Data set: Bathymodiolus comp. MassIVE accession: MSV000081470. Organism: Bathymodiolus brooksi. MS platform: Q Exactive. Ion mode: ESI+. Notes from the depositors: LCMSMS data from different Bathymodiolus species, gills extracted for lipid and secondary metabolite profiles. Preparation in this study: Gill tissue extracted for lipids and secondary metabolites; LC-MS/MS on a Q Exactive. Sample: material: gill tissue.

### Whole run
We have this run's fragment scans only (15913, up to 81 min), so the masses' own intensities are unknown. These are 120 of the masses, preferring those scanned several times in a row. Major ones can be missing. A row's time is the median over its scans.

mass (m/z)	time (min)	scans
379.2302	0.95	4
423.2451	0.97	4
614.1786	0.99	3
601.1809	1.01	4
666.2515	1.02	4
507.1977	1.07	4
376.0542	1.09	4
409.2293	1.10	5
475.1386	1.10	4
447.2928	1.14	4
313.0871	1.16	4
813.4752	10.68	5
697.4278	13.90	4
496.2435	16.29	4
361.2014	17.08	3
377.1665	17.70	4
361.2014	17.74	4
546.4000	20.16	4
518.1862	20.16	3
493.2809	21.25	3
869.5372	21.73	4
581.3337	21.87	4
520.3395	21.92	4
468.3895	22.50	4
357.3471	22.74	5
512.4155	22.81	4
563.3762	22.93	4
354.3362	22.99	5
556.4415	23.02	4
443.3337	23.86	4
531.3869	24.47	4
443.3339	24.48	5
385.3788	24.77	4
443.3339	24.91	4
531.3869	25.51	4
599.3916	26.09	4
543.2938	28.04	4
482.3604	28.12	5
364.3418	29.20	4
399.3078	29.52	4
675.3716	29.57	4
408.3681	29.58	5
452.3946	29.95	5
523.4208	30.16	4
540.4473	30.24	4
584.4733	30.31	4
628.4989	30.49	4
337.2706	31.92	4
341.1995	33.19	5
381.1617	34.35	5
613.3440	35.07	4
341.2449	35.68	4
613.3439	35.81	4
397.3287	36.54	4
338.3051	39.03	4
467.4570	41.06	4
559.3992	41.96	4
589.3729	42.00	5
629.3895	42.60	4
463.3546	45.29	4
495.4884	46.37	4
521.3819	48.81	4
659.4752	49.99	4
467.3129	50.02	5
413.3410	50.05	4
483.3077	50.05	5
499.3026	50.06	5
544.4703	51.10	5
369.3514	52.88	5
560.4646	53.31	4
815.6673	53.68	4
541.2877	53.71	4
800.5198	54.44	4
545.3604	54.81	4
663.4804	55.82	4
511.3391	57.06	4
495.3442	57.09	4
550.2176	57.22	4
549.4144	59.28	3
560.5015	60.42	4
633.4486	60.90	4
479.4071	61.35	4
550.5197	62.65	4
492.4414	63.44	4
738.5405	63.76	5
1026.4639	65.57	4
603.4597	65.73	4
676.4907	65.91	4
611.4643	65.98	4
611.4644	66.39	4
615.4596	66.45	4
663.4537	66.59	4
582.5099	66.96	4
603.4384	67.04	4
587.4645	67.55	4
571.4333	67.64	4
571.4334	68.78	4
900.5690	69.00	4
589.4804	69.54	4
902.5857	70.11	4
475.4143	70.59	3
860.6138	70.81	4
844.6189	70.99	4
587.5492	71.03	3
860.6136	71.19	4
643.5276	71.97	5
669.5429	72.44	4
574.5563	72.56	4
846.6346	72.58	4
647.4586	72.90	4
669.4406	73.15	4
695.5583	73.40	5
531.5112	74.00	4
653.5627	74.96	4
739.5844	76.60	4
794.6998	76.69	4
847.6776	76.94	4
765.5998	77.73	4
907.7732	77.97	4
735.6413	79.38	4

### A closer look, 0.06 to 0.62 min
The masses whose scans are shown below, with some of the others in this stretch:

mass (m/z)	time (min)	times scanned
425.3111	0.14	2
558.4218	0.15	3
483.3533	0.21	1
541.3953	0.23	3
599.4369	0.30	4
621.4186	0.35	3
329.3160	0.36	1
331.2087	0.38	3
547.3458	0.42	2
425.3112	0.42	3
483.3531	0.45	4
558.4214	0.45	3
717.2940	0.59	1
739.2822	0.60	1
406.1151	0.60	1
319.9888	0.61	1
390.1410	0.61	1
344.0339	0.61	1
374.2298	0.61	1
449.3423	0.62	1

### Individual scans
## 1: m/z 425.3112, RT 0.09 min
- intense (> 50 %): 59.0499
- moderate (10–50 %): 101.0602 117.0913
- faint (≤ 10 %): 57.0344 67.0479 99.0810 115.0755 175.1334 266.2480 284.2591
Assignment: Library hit: PPG (7); C21H44O8; [M+H]+; CC(COC(C)COC(C)CO)OCC(C)OCC(C)OCC(C)OCC(C)O. Isomers are not excluded.
Peak assignments:
m/z 57.0344 C3H5O+
m/z 59.0499 C3H7O+
m/z 99.0810 C6H11O+
m/z 115.0755 C6H11O2+
m/z 117.0913 C6H13O2+
m/z 175.1334 C9H19O3+

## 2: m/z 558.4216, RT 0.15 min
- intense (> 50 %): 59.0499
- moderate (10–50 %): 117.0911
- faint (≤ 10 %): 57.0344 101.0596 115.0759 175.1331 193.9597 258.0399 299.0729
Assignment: PPG (9), CC(O)COC(C)COC(C)COC(C)COC(C)COC(C)COC(C)COC(C)COC(C)CO or a close isomer (C27H56O10, [M+NH4]+).
Possible structures for C27H56O10 [M+NH4]+ (probability):
PPG (9), CC(O)COC(C)COC(C)COC(C)COC(C)COC(C)COC(C)COC(C)COC(C)CO 49%
none of these 51%
Peak assignments:
m/z 57.0344 C3H5O+
m/z 59.0499 C3H7O+
m/z 115.0759 C6H11O2+
m/z 117.0911 C6H13O2+

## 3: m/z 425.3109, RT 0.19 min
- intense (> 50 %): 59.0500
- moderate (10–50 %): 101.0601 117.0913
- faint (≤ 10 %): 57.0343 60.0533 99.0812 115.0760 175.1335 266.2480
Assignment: Neutral formula C21H44O8 ([M+H]+); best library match PPG (7), SMILES CC(O)COC(C)COC(C)COC(C)COC(C)COC(C)COC(C)CO.
Peak assignments:
m/z 57.0343 C3H5O+
m/z 59.0500 C3H7O+
m/z 99.0812 C6H11O+
m/z 115.0760 C6H11O2+
m/z 117.0913 C6H13O2+
m/z 175.1335 C9H19O3+

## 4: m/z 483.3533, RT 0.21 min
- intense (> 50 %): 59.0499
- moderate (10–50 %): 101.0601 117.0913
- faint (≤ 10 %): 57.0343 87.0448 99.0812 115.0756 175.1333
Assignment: [M+H]+ of PPG (8) (C24H50O9); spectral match. CC(O)COC(C)COC(C)COC(C)COC(C)COC(C)COC(C)COC(C)CO.
Peak assignments:
m/z 57.0343 C3H5O+
m/z 59.0499 C3H7O+
m/z 99.0812 C6H11O+
m/z 115.0756 C6H11O2+
m/z 117.0913 C6H13O2+
m/z 175.1333 C9H19O3+

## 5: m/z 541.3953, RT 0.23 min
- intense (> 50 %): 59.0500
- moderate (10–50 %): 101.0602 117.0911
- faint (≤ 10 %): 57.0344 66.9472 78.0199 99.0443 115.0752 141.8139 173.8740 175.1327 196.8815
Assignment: PPG (9), CC(O)COC(C)COC(C)COC(C)COC(C)COC(C)COC(C)COC(C)COC(C)CO or a close isomer (C27H56O10, [M+H]+).
Possible structures for C27H56O10 [M+H]+ (probability):
PPG (9), CC(O)COC(C)COC(C)COC(C)COC(C)COC(C)COC(C)COC(C)COC(C)CO 47%
none of these 53%
Peak assignments:
m/z 57.0344 C3H5O+
m/z 59.0500 C3H7O+
m/z 101.0602 C5H9O2+
m/z 117.0911 C6H13O2+

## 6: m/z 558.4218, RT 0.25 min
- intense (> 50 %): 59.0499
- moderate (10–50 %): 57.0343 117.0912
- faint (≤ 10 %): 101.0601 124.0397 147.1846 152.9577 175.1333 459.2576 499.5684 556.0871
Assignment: PPG (9), CC(O)COC(C)COC(C)COC(C)COC(C)COC(C)COC(C)COC(C)COC(C)CO or a close isomer (C27H56O10, [M+NH4]+). Class: Organooxygen compounds.
Possible structures for C27H56O10 [M+NH4]+ (probability):
PPG (9), CC(O)COC(C)COC(C)COC(C)COC(C)COC(C)COC(C)COC(C)COC(C)CO 48%
none of these 52%
Peak assignments:
m/z 57.0343 C3H5O+
m/z 59.0499 C3H7O+
m/z 117.0912 C6H13O2+
m/z 175.1333 C9H19O3+

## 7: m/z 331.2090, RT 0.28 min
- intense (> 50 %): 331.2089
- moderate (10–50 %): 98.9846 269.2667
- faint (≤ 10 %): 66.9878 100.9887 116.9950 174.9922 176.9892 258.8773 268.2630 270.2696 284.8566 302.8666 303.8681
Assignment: Likely formula C15H32O6 ([M+Na]+, ion C15H32NaO6+). Another ion of the same compound would help confirm this.

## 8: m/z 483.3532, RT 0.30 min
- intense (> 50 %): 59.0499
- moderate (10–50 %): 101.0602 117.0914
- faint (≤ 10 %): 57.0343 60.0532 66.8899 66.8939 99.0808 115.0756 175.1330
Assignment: Level 2: PPG (8) | C24H50O9 | [M+H]+ | CC(O)COC(C)COC(C)COC(C)COC(C)COC(C)COC(C)COC(C)CO.
Peak assignments:
m/z 57.0343 C3H5O+
m/z 59.0499 C3H7O+
m/z 99.0808 C6H11O+
m/z 115.0756 C6H11O2+
m/z 117.0914 C6H13O2+
m/z 175.1330 C9H19O3+

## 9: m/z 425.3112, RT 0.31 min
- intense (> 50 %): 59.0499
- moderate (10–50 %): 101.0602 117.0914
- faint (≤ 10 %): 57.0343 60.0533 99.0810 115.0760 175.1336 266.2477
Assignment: [M+H]+ of PPG (7) (C21H44O8); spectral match. CC(O)COC(C)COC(C)COC(C)COC(C)COC(C)COC(C)CO.
Peak assignments:
m/z 57.0343 C3H5O+
m/z 59.0499 C3H7O+
m/z 99.0810 C6H11O+
m/z 115.0760 C6H11O2+
m/z 117.0914 C6H13O2+
m/z 175.1336 C9H19O3+

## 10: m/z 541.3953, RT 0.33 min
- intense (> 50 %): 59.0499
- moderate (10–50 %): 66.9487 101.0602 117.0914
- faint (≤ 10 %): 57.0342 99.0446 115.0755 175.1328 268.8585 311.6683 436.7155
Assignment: PPG (9), CC(O)COC(C)COC(C)COC(C)COC(C)COC(C)COC(C)COC(C)COC(C)CO or a close isomer (C27H56O10, [M+H]+).
Possible structures for C27H56O10 [M+H]+ (probability):
PPG (9), CC(O)COC(C)COC(C)COC(C)COC(C)COC(C)COC(C)COC(C)COC(C)CO 47%
none of these 53%
Peak assignments:
m/z 57.0342 C3H5O+
m/z 59.0499 C3H7O+
m/z 101.0602 C5H9O2+
m/z 115.0755 C6H11O2+
m/z 117.0914 C6H13O2+

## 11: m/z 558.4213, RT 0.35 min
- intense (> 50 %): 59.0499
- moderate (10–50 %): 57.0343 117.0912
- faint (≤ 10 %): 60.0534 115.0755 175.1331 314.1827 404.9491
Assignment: PPG (9), CC(O)COC(C)COC(C)COC(C)COC(C)COC(C)COC(C)COC(C)COC(C)CO or a close isomer (C27H56O10, [M+NH4]+).
Possible structures for C27H56O10 [M+NH4]+ (probability):
PPG (9), CC(O)COC(C)COC(C)COC(C)COC(C)COC(C)COC(C)COC(C)COC(C)CO 49%
none of these 51%
Peak assignments:
m/z 57.0343 C3H5O+
m/z 59.0499 C3H7O+
m/z 117.0912 C6H13O2+

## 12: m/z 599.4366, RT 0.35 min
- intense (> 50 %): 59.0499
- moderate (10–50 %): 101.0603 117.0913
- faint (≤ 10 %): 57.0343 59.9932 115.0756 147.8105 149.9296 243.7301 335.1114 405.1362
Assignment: [M+H]+ of C30H62O11; a weak lead is CC(O)COC(C)COC(C)COC(C)COC(C)COCC(C)OCC(C)OCC(C)OCC(C)OCC(C)O or something close to it.
Peak assignments:
m/z 57.0343 C3H5O+
m/z 59.0499 C3H7O+
m/z 101.0603 C5H9O2+
m/z 117.0913 C6H13O2+

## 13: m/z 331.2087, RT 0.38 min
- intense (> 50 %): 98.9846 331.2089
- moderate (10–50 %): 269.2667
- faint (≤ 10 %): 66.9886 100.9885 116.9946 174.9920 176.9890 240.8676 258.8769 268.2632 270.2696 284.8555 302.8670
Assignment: Likely formula C15H32O6 ([M+Na]+, ion C15H32NaO6+). Another ion of the same compound would help confirm this.

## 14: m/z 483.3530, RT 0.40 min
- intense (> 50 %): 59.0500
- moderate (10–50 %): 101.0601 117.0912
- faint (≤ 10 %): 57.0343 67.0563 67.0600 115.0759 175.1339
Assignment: [M+H]+, C24H50O9, CC(O)COC(C)COC(C)COC(C)COC(C)COC(C)COC(C)COC(C)CO, PPG (8) [level 2].
Peak assignments:
m/z 57.0343 C3H5O+
m/z 59.0500 C3H7O+
m/z 115.0759 C6H11O2+
m/z 117.0912 C6H13O2+
m/z 175.1339 C9H19O3+

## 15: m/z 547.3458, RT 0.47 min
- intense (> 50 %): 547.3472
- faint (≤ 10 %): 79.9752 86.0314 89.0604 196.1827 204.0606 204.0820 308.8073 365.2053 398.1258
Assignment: Tentative composition C26H52NaO10+. Another ion of the same compound would help confirm this.

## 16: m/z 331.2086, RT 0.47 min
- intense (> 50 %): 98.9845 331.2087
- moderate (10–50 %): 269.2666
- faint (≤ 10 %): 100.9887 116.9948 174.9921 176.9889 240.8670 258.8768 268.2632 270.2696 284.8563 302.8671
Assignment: Likely formula C15H32O6 ([M+Na]+, ion C15H32NaO6+). Class: Organooxygen compounds. Another ion of the same compound would help confirm this.

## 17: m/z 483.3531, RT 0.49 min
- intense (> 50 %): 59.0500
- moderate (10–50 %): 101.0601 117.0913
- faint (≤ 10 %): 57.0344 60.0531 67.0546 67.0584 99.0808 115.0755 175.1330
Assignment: Putatively PPG (8) (C24H50O9, [M+H]+): CC(COC(C)COC(C)COC(C)COC(C)COC(C)CO)OCC(C)OCC(C)O.
Peak assignments:
m/z 57.0344 C3H5O+
m/z 59.0500 C3H7O+
m/z 99.0808 C6H11O+
m/z 115.0755 C6H11O2+
m/z 117.0913 C6H13O2+
m/z 175.1330 C9H19O3+

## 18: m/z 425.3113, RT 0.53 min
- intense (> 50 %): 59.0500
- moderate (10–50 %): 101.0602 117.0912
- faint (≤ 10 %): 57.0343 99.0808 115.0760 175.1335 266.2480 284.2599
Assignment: Putatively PPG (7) (C21H44O8, [M+H]+): CC(O)COC(C)COC(C)COC(C)COC(C)COC(C)COC(C)CO.
Peak assignments:
m/z 57.0343 C3H5O+
m/z 59.0500 C3H7O+
m/z 99.0808 C6H11O+
m/z 115.0760 C6H11O2+
m/z 117.0912 C6H13O2+
m/z 175.1335 C9H19O3+

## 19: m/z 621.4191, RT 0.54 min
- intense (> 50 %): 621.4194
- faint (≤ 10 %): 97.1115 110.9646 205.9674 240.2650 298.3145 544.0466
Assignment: The ion is C30H62NaO11+. Another ion of the same compound would help confirm this.

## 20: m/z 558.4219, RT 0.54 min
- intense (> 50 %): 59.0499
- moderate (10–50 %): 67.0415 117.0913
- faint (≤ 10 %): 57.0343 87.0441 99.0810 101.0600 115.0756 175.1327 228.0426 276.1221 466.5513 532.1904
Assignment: PPG (9), CC(O)COC(C)COC(C)COC(C)COC(C)COC(C)COC(C)COC(C)COC(C)CO or a close isomer (C27H56O10, [M+NH4]+).
Possible structures for C27H56O10 [M+NH4]+ (probability):
PPG (9), CC(O)COC(C)COC(C)COC(C)COC(C)COC(C)COC(C)COC(C)COC(C)CO 48%
none of these 52%
Peak assignments:
m/z 57.0343 C3H5O+
m/z 59.0499 C3H7O+
m/z 115.0756 C6H11O2+
m/z 117.0913 C6H13O2+

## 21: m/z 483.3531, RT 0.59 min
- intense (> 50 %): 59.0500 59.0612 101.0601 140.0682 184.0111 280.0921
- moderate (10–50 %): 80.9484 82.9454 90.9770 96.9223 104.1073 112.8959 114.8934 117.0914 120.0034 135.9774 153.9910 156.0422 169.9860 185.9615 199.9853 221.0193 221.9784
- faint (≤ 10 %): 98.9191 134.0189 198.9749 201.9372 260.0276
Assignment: The ion is C24H51O9+. This scan alone may not settle the call. Some main peaks are unassigned, so the spectrum may be mixed.

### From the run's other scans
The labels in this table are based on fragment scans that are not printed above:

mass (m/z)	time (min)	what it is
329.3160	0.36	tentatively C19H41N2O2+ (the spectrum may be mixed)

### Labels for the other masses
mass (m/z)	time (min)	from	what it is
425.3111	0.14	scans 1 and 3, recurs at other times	putatively PPG (7), C21H44O8 [M+H]+, usually a lab contaminant (perhaps background, or a peak's tail)
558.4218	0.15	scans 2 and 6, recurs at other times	PPG (9) or an isomer, C27H56O10 [M+NH4]+, usually a lab contaminant (perhaps background, or a peak's tail)
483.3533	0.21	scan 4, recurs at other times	putatively PPG (8), C24H50O9 [M+H]+, usually a lab contaminant (perhaps background, or a peak's tail)
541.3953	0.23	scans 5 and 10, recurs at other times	PPG (9) or an isomer, C27H56O10 [M+H]+, usually a lab contaminant (perhaps background, or a peak's tail)
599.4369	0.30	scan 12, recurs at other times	tentatively CC(O)COC(C)COC(C)COC(C)COC(C)COCC(C)OCC(C)OCC(C)OCC(C)OCC(C)O or an isomer, C30H62O11 [M+H]+, usually a lab contaminant (perhaps background, or a peak's tail)
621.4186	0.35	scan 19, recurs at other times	probably C30H62NaO11+ (perhaps background, or a peak's tail)
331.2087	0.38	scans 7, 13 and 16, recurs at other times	probably C15H32O6 [M+Na]+ (perhaps background, or a peak's tail)
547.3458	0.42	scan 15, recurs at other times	tentatively C26H52NaO10+ (perhaps background, or a peak's tail)
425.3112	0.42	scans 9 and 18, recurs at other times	putatively PPG (7), C21H44O8 [M+H]+, usually a lab contaminant (perhaps background, or a peak's tail)
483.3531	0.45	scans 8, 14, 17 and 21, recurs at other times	putatively PPG (8), C24H50O9 [M+H]+, usually a lab contaminant (perhaps background, or a peak's tail)
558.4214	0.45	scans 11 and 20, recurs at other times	PPG (9) or an isomer, C27H56O10 [M+NH4]+, usually a lab contaminant (perhaps background, or a peak's tail)
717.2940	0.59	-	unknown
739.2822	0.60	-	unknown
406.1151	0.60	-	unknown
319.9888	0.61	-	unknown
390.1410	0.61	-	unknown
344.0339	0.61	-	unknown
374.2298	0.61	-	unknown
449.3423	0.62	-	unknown